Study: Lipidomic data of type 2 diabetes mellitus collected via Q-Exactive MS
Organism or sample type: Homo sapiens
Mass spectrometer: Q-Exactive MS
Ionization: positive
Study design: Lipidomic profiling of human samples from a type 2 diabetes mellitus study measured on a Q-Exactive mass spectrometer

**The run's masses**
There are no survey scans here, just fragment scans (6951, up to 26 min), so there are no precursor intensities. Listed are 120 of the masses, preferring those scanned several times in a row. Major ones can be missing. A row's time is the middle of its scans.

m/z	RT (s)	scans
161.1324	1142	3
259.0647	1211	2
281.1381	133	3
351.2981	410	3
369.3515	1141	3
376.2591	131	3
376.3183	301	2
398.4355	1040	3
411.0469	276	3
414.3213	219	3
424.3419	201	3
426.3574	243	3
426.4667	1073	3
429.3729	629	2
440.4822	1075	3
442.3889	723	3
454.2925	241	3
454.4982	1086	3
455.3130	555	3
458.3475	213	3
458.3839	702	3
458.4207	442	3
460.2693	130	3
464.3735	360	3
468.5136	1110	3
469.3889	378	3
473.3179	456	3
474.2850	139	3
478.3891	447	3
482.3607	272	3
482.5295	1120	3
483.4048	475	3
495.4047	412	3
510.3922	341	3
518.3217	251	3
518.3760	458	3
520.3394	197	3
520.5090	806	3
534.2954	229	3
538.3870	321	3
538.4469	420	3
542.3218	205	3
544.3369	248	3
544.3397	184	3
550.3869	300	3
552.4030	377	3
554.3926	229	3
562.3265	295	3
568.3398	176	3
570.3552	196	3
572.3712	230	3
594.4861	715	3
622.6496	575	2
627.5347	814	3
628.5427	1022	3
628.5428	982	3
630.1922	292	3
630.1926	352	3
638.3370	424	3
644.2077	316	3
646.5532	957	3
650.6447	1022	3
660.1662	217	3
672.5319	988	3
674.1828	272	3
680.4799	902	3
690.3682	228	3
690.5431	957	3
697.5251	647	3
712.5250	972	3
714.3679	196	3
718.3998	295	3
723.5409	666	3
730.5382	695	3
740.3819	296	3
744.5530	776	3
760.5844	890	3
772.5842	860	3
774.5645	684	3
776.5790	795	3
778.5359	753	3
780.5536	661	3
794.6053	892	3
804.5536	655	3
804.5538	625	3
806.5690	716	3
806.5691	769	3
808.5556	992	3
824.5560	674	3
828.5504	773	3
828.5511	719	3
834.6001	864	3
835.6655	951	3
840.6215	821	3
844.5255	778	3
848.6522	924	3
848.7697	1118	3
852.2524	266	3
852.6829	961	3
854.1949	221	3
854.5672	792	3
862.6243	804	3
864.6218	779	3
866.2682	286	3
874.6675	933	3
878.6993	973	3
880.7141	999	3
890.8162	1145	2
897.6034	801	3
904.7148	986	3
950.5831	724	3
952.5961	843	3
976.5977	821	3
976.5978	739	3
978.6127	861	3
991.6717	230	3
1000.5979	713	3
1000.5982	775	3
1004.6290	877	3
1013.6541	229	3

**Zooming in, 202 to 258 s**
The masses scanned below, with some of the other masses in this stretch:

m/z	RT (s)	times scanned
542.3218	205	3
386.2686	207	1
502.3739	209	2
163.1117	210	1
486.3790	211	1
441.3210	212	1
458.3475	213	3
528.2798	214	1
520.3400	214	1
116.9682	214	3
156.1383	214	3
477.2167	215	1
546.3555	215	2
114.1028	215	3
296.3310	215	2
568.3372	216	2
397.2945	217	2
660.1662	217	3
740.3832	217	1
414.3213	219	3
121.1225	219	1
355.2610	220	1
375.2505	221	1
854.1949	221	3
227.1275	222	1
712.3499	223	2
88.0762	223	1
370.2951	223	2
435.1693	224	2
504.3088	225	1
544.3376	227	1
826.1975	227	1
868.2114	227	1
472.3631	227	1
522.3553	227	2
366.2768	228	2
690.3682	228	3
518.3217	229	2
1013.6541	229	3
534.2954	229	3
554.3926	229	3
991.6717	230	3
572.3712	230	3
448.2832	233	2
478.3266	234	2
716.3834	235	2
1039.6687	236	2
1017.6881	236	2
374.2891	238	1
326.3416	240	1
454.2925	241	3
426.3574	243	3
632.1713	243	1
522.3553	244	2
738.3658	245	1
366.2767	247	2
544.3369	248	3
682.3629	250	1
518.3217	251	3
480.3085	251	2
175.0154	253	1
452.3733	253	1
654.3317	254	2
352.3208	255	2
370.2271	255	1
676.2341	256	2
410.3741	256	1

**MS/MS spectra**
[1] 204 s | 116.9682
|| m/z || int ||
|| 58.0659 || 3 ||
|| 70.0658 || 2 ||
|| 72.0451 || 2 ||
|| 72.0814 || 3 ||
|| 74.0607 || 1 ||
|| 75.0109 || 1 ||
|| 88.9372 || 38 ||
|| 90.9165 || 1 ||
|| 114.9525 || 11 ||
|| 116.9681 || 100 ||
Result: Likely inorganic or metal-containing ion.

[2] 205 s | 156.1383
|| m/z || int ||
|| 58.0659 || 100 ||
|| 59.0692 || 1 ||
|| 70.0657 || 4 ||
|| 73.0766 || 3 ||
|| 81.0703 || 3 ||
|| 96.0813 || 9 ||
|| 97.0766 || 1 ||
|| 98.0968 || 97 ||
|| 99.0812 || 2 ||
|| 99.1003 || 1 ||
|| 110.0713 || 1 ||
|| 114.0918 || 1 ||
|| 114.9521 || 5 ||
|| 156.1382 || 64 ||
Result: Tentatively Triacetonamine, CC1(C)CC(=O)CC(C)(C)N1 (C9H17NO, [M+H]+).
Candidates for C9H17NO [M+H]+, with the chance of each: Triacetonamine, CC1(C)CC(=O)CC(C)(C)N1: 0.66 | none of these: 0.34
Peak formulas, by exact mass: 156.1382: C9H18NO+ (precursor) | 98.0968: C6H12N+ loss of C3H6O | 96.0813: C6H10N+ loss of C3H8O | 58.0659: C3H8N+ loss of C6H10O

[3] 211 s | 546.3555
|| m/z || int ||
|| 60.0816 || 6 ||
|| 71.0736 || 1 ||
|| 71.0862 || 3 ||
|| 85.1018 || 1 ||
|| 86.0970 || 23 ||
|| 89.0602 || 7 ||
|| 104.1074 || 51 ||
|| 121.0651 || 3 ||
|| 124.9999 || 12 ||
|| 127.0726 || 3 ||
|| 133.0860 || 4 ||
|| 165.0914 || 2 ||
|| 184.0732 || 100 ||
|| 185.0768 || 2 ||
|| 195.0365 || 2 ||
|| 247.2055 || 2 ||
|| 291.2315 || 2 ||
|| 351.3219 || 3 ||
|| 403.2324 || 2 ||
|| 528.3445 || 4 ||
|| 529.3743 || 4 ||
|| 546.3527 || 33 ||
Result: Lipid: LPC 20:3 (C28H52NO7P, [M+H]+).
Peak formulas, by exact mass: 546.3527: C28H53NO7P+ (precursor) | 184.0732: C5H15NO4P+ | 124.9999: C2H6O4P+ | 104.1074: C5H14NO+ | 86.0970: C5H12N+ | 60.0816: C3H10N+

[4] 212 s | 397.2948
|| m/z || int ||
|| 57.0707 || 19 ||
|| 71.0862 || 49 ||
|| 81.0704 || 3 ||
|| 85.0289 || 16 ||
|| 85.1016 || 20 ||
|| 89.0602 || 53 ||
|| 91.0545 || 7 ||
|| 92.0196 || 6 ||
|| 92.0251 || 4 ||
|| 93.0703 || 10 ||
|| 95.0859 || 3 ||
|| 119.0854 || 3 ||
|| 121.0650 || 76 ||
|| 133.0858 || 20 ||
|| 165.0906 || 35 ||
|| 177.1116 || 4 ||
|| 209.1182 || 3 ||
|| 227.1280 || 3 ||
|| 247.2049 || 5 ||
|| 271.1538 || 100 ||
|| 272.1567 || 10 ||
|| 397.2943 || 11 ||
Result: Composition C23H41O5+; not identified further.
Peak formulas, by exact mass: 397.2943: C23H41O5+ (precursor) | 165.0906: C10H13O2+ | 121.0650: C8H9O+ | 93.0703: C7H9+ | 91.0545: C7H7+ | 85.1016: C6H13+ | 85.0289: C4H5O2+ | 71.0862: C5H11+ | 57.0707: C4H9+

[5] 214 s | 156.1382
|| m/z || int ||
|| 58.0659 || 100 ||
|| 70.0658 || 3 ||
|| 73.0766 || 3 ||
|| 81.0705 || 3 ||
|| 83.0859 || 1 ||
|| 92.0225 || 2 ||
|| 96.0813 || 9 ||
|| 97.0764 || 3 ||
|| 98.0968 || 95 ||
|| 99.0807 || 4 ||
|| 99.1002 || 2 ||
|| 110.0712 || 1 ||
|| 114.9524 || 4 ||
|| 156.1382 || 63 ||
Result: Tentatively Triacetonamine, CC1(C)CC(=O)CC(C)(C)N1 (C9H17NO, [M+H]+).
Candidates for C9H17NO [M+H]+, with the chance of each: Triacetonamine, CC1(C)CC(=O)CC(C)(C)N1: 0.66 | none of these: 0.34
Peak formulas, by exact mass: 156.1382: C9H18NO+ (precursor) | 98.0968: C6H12N+ loss of C3H6O | 96.0813: C6H10N+ loss of C3H8O | 58.0659: C3H8N+ loss of C6H10O

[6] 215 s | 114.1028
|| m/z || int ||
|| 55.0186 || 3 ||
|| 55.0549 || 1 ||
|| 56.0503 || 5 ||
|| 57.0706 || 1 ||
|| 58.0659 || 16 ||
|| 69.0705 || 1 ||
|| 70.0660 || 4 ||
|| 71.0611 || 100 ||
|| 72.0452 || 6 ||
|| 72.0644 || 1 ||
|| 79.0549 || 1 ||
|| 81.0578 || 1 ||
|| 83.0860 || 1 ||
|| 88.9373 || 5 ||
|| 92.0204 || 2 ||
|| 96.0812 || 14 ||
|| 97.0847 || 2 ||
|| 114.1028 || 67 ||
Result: C5H12N3+; most likely C5H11N3 as [M+H]+. No structure assigned.
Peak formulas, by exact mass: 114.1028: C5H12N3+ (precursor) | 71.0611: C3H7N2+ loss of C2H5N | 70.0660: C4H8N+ loss of CH4N2 | 58.0659: C3H8N+ loss of C2H4N2 | 56.0503: C3H6N+ loss of C2H6N2

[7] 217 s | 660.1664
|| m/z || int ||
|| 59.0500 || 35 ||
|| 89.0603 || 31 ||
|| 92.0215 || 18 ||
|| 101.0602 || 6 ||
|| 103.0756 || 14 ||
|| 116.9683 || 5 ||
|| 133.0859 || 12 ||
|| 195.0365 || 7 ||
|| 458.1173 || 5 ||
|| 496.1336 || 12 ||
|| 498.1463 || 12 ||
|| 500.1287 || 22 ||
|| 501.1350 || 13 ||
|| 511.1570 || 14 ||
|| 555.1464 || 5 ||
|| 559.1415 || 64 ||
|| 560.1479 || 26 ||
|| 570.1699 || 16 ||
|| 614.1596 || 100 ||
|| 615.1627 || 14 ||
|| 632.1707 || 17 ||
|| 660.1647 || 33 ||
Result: Small ions: 133.0859 C6H13O3+, 103.0756 C5H11O2+, 101.0602 C5H9O2+, 89.0603 C4H9O2+.

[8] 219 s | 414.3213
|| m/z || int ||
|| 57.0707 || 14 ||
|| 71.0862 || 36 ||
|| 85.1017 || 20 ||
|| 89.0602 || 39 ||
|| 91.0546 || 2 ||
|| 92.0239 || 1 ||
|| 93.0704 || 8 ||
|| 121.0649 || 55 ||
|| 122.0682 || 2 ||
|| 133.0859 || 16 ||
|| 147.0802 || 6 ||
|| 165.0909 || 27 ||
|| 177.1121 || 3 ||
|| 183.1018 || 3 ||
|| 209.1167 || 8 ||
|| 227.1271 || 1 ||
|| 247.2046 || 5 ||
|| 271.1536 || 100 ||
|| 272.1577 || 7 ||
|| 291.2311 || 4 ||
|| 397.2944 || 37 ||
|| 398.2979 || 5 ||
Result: Composition C23H44NO5+; not identified further.
Peak formulas, by exact mass: 165.0909: C10H13O2+ | 147.0802: C10H11O+ | 121.0649: C8H9O+ | 93.0704: C7H9+ | 85.1017: C6H13+ | 71.0862: C5H11+ | 57.0707: C4H9+

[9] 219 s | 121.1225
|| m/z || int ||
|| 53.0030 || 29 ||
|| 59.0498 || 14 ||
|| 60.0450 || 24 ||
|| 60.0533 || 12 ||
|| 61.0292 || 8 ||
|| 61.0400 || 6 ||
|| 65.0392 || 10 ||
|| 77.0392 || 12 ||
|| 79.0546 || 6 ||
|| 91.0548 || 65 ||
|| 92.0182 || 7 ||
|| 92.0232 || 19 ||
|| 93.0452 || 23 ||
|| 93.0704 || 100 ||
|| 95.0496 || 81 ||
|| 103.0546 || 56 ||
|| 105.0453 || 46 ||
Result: No confident match or formula.

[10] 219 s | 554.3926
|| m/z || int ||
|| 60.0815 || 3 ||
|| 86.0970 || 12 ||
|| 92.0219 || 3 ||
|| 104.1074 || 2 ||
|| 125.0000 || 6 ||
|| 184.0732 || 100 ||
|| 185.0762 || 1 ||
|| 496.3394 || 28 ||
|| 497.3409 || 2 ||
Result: C26H57N3O7P+; most likely C26H53N2O7P as [M+NH4]+. No structure assigned.
Peak formulas, by exact mass: 125.0000: C2H6O4P+ | 86.0970: C5H12N+

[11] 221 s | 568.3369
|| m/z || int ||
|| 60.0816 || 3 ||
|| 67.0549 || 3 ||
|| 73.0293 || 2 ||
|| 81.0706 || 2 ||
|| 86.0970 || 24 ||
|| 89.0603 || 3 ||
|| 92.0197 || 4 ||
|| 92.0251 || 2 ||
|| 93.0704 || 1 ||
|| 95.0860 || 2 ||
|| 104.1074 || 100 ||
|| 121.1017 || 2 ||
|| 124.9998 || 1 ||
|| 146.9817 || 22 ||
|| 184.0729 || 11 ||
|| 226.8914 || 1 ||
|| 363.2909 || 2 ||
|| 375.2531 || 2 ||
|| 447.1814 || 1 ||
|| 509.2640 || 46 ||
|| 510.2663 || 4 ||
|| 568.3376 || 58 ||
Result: Appears at about the same time as scan 3, and the two masses fit one molecule, C28H52NO7P, as [M+H]+ there and [M+Na]+ here. A weak lead: LPC 20:3, C28H52NO7P, [M+Na]+.
Peak formulas, by exact mass: 568.3376: C28H52NNaO7P+ (precursor) | 509.2640: C25H43NaO7P+ loss of C3H9N | 146.9817: C2H5NaO4P+ | 104.1074: C5H14NO+ | 86.0970: C5H12N+

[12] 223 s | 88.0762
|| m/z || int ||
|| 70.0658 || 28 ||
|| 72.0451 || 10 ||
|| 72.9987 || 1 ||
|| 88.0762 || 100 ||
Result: C4H10NO+; most likely C4H9NO as [M+H]+. No structure assigned.
Peak formulas, by exact mass: 88.0762: C4H10NO+ (precursor) | 72.0451: C3H6NO+ loss of CH4 | 70.0658: C4H8N+ loss of H2O

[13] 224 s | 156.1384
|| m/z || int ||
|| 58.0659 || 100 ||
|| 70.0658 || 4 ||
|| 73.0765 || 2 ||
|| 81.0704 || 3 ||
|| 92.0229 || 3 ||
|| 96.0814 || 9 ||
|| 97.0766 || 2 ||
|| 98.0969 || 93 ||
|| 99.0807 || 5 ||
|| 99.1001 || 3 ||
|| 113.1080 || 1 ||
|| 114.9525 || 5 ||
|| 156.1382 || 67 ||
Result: Tentatively Triacetonamine, CC1(C)CC(=O)CC(C)(C)N1 (C9H17NO, [M+H]+).
Candidates for C9H17NO [M+H]+, with the chance of each: Triacetonamine, CC1(C)CC(=O)CC(C)(C)N1: 0.66 | none of these: 0.34
Peak formulas, by exact mass: 156.1382: C9H18NO+ (precursor) | 99.0807: C6H11O+ loss of C3H7N | 98.0969: C6H12N+ loss of C3H6O | 96.0814: C6H10N+ loss of C3H8O | 70.0658: C4H8N+ loss of C5H10O | 58.0659: C3H8N+ loss of C6H10O

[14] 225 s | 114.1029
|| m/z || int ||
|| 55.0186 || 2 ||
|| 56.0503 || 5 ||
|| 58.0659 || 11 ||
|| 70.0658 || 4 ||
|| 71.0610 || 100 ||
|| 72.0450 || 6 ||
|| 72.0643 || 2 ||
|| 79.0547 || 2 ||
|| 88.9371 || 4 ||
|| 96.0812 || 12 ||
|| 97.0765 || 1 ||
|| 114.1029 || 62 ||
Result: C5H12N3+; most likely C5H11N3 as [M+H]+. No structure assigned.
Peak formulas, by exact mass: 114.1029: C5H12N3+ (precursor) | 71.0610: C3H7N2+ loss of C2H5N | 70.0658: C4H8N+ loss of CH4N2 | 58.0659: C3H8N+ loss of C2H4N2 | 56.0503: C3H6N+ loss of C2H6N2

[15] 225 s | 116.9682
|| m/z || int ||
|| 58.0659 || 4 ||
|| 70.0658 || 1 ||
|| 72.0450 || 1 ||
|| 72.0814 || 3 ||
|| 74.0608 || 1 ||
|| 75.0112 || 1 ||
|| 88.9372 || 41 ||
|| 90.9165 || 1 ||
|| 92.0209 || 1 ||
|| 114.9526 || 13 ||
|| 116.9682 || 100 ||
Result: Likely inorganic or metal-containing ion.

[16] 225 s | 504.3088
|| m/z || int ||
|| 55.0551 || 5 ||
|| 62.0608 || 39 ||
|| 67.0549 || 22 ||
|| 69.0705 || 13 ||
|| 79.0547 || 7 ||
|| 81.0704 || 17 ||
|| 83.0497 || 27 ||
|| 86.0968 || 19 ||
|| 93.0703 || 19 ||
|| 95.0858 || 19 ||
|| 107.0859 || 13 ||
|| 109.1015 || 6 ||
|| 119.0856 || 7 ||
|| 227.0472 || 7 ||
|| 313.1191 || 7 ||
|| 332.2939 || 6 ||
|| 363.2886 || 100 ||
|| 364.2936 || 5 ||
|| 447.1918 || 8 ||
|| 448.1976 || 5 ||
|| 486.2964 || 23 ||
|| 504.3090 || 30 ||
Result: Level 3: LPE 20:3 | C25H46NO7P | [M+H]+.
Peak formulas, by exact mass: 504.3090: C25H47NO7P+ (precursor) | 227.0472: C10H12O4P+ | 119.0856: C9H11+ | 109.1015: C8H13+ | 107.0859: C8H11+ | 95.0858: C7H11+ | 93.0703: C7H9+ | 83.0497: C5H7O+ | 81.0704: C6H9+ | 79.0547: C6H7+ | 69.0705: C5H9+ | 67.0549: C5H7+ | 62.0608: C2H8NO+ | 55.0551: C4H7+

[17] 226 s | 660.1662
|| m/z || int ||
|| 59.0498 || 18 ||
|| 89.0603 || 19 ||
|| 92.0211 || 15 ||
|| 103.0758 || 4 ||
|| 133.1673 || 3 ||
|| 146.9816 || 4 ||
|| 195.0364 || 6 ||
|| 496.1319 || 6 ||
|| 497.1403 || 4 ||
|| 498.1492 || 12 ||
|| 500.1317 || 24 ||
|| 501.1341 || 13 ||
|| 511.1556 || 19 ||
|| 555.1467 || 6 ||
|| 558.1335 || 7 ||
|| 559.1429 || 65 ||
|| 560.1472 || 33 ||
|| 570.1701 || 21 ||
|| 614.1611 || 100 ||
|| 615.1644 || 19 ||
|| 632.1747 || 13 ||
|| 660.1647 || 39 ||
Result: Losses from the precursor: CO to 632.1747. Small ions: 89.0603 C4H9O2+, 59.0498 C3H7O+.

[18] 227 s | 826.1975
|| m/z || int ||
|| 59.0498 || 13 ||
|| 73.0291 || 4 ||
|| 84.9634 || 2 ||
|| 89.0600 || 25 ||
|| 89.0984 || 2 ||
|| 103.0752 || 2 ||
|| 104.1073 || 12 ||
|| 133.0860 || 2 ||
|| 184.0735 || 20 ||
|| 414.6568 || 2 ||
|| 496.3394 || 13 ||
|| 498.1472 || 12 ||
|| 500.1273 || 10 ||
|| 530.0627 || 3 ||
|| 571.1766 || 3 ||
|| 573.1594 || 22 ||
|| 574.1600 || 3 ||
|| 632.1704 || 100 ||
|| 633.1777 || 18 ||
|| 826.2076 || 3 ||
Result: Small ions: 104.1073 C5H14NO+, 89.0600 C4H9O2+, 59.0498 C3H7O+.

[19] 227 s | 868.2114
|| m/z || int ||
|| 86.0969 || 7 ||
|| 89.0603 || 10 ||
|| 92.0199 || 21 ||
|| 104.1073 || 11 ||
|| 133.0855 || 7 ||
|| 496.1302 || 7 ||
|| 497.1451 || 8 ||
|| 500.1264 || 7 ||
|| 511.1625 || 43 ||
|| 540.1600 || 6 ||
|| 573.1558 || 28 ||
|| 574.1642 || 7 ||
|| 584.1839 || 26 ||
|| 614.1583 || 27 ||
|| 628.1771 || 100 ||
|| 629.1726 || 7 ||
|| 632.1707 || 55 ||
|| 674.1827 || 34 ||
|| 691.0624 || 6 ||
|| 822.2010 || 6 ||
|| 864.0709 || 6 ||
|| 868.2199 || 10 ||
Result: Small ions: 104.1073 C5H14NO+, 89.0603 C4H9O2+, 86.0969 C5H12N+.

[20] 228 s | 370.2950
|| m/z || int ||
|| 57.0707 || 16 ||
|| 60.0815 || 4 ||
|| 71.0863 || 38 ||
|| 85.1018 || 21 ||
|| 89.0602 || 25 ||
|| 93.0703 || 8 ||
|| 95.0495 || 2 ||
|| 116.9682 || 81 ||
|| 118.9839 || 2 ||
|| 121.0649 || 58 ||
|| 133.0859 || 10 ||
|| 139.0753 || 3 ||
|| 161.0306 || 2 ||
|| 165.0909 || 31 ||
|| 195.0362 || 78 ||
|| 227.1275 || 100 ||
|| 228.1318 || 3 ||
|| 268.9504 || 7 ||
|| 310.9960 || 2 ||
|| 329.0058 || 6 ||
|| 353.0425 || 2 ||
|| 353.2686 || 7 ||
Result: C21H40NO4+; most likely C21H36O4 as [M+NH4]+. No structure assigned.

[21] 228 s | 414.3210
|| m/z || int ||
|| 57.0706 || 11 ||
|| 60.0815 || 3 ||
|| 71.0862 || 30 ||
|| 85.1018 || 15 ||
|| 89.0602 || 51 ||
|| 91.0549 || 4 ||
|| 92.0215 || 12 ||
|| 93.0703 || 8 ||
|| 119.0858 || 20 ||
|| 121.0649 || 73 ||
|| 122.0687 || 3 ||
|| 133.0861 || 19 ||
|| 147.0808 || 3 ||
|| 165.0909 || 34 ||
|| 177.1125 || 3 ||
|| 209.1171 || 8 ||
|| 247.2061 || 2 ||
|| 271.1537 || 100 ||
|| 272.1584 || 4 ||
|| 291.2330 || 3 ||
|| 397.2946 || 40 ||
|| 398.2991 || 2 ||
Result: Composition C23H44NO5+; not identified further.
Peak formulas, by exact mass: 209.1171: C12H17O3+ | 165.0909: C10H13O2+ | 121.0649: C8H9O+ | 119.0858: C9H11+ | 93.0703: C7H9+ | 85.1018: C6H13+ | 71.0862: C5H11+ | 57.0706: C4H9+

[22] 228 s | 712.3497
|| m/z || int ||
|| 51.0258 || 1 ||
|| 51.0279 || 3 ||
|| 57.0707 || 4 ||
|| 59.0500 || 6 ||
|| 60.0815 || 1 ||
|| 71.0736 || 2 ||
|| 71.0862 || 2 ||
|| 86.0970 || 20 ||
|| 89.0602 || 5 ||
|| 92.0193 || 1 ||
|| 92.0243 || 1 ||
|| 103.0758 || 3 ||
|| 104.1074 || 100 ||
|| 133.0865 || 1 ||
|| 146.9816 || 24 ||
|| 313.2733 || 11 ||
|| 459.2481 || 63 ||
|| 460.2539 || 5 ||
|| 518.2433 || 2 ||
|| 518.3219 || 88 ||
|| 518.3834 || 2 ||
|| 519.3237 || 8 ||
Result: Small ions: 104.1074 C5H14NO+, 86.0970 C5H12N+.

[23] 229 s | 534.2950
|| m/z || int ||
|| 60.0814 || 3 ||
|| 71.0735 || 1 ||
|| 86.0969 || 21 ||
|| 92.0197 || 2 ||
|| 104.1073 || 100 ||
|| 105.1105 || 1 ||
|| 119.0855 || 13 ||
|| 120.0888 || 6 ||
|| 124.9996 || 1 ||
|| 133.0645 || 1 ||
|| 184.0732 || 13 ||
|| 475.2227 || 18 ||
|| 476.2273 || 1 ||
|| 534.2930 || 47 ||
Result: Likely the lipid LPC 16:0 (C24H50NO7P, [M+K]+).
Peak formulas, by exact mass: 534.2930: C24H50KNO7P+ (precursor) | 475.2227: C21H41KO7P+ loss of C3H9N | 119.0855: C9H11+ | 104.1073: C5H14NO+ | 86.0969: C5H12N+

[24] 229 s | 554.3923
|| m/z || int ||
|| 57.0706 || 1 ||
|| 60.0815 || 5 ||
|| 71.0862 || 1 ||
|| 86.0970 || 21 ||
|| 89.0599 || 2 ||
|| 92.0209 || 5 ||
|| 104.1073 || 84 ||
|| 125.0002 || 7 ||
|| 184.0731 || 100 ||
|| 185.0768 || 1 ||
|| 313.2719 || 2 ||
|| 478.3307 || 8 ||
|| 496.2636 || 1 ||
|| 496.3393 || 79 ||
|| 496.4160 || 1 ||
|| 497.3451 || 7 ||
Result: C26H57N3O7P+; most likely C26H53N2O7P as [M+NH4]+. No structure assigned.
Peak formulas, by exact mass: 478.3307: C24H49NO6P+ loss of C2H8N2O | 125.0002: C2H6O4P+ | 104.1073: C5H14NO+ | 86.0970: C5H12N+ | 60.0815: C3H10N+

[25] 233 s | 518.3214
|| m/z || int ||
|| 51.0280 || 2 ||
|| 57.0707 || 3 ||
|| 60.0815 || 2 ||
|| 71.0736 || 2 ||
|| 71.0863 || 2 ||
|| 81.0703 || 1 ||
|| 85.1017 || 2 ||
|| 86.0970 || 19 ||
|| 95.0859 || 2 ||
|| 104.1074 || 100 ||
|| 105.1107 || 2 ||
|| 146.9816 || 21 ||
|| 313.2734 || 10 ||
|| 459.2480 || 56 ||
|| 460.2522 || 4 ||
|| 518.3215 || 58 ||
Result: Elutes with scan 23, and the two masses fit one molecule, C24H50NO7P, as [M+K]+ there and [M+Na]+ here. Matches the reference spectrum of LPC 16:0: C24H50NO7P, ion [M+Na]+. (lysophosphatidylcholine).
Peak formulas, by exact mass: 518.3215: C24H50NNaO7P+ (precursor) | 146.9816: C2H5NaO4P+ | 104.1074: C5H14NO+ | 95.0859: C7H11+ | 86.0970: C5H12N+ | 71.0863: C5H11+ | 60.0815: C3H10N+ | 57.0707: C4H9+

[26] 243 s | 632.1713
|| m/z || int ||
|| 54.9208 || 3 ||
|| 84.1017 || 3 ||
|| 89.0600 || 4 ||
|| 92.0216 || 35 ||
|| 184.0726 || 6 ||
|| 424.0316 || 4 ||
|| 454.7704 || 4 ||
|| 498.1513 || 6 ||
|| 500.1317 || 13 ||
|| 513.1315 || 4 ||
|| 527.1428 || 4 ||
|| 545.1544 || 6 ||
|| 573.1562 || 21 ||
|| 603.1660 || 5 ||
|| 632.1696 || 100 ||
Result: Losses from the precursor: C5H8O4 to 500.1317. Small ions: 89.0600 C4H9O2+.

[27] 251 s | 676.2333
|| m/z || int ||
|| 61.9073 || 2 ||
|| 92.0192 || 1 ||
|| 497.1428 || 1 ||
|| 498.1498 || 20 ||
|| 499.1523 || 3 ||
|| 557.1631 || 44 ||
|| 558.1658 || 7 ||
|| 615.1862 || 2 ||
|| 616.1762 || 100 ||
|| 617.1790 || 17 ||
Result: C30H33F3N7O8+ fits the precursor's mass; [M+H]+ of C30H32F3N7O8. Structure not assigned.
Peak formulas, by exact mass: 616.1762: C27H25F3N7O7+ loss of C3H8O | 557.1631: C22H24F3N6O8+

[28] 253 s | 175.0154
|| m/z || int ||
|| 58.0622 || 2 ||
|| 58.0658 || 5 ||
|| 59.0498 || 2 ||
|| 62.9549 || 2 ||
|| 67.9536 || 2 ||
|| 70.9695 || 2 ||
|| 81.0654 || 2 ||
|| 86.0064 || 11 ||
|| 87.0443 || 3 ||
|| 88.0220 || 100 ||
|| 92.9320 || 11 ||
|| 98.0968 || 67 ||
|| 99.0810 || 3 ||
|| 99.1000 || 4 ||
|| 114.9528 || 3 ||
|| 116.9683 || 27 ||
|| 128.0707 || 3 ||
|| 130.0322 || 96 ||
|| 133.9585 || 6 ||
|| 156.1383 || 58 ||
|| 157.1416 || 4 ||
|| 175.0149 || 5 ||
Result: No confident match or formula.

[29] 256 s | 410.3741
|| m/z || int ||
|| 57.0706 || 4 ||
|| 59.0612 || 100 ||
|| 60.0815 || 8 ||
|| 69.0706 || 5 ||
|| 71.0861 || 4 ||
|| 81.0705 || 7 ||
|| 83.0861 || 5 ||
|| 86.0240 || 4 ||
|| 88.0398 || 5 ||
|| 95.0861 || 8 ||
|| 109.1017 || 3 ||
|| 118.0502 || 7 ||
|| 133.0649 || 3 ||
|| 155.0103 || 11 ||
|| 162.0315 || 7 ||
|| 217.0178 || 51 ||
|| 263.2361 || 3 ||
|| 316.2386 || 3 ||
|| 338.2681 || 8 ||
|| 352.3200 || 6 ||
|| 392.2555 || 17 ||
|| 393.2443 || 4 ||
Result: Small ions: 118.0502 C4H8NO3+, 95.0861 C7H11+, 88.0398 C3H6NO2+, 81.0705 C6H9+, 69.0706 C5H9+, 60.0815 C3H10N+.

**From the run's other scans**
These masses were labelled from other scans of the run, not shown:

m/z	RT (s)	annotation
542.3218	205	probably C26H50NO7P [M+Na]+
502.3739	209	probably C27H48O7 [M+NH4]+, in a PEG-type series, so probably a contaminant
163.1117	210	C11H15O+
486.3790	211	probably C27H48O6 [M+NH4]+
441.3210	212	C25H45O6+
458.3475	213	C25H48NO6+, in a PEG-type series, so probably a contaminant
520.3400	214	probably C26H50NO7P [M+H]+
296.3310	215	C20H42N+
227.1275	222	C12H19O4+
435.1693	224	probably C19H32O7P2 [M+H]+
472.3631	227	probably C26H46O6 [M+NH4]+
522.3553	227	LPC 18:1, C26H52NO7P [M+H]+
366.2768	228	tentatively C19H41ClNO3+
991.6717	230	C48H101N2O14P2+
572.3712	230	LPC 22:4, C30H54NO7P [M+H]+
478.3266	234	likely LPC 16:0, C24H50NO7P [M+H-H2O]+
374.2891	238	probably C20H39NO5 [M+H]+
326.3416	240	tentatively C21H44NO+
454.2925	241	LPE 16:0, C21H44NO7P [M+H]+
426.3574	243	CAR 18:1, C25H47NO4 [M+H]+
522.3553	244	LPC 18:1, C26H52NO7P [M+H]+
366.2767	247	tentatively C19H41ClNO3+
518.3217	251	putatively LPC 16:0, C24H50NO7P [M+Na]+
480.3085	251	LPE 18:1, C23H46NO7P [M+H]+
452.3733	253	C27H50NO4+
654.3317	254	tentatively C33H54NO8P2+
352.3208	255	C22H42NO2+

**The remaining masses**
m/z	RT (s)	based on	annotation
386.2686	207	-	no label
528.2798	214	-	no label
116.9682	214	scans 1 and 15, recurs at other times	probably an inorganic or metal-containing ion (perhaps background, or a peak's tail)
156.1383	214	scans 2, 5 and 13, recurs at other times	tentatively Triacetonamine, C9H17NO [M+H]+, usually a lab contaminant (perhaps background, or a peak's tail)
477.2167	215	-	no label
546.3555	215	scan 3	LPC 20:3, C28H52NO7P [M+H]+
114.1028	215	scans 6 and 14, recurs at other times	probably C5H11N3 [M+H]+ (perhaps background, or a peak's tail)
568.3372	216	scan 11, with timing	probably [M+Na]+ of the molecule that gives 546.3555 (LPC 20:3)
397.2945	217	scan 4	C23H41O5+
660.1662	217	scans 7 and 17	no label
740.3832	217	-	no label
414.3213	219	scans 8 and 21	C23H44NO5+, in a PEG-type series, so probably a contaminant
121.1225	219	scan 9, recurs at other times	no label (perhaps background, or a peak's tail)
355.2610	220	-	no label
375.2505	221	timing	probably [M+Na]+ of the molecule that gives 370.2951 (C21H36O4), in a PEG-type series, so probably a contaminant
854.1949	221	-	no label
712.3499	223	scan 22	no label
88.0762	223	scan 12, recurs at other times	probably C4H9NO [M+H]+ (perhaps background, or a peak's tail)
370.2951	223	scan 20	probably C21H36O4 [M+NH4]+, in a PEG-type series, so probably a contaminant
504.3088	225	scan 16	LPE 20:3, C25H46NO7P [M+H]+
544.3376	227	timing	probably [M+Na]+ of the molecule that gives 522.3553 (LPC 18:1)
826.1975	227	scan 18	no label
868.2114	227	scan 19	no label
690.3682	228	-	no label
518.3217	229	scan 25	putatively LPC 16:0, C24H50NO7P [M+Na]+
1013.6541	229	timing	probably [2M+Na]+ of the molecule that gives 518.3217 (putatively LPC 16:0)
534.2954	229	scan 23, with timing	probably [M+K]+ of the molecule that gives 518.3217 (putatively LPC 16:0)
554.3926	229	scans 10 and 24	probably C26H53N2O7P [M+NH4]+
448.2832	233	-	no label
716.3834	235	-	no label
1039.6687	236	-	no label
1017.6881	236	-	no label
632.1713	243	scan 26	no label
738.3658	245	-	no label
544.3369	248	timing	probably [M+Na]+ of the molecule that gives 522.3553 (LPC 18:1)
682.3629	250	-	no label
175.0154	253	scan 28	no label
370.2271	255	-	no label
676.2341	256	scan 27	probably C30H32F3N7O8 [M+H]+
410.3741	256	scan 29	no label

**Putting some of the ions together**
- At 215 s, 2 masses probably come from one molecule, LPC 20:3 (C28H52NO7P): 546.3555 [M+H]+ and 568.3372 [M+Na]+.
- At 223 s, 2 masses probably come from one molecule, C21H36O4, in a PEG-type series, so probably a contaminant: 370.2951 [M+NH4]+ and 375.2505 [M+Na]+.
- At 227 s, 2 masses probably come from one molecule, LPC 18:1 (C26H52NO7P): 522.3553 [M+H]+ and 544.3376 [M+Na]+.
- At 229 s, 3 masses probably come from one molecule, putatively LPC 16:0 (C24H50NO7P): 518.3217 [M+Na]+, 534.2954 [M+K]+ and 1013.6541 [2M+Na]+.
- At 244 s, 2 masses probably come from one molecule, LPC 18:1 (C26H52NO7P): 522.3553 [M+H]+ and 544.3369 [M+Na]+.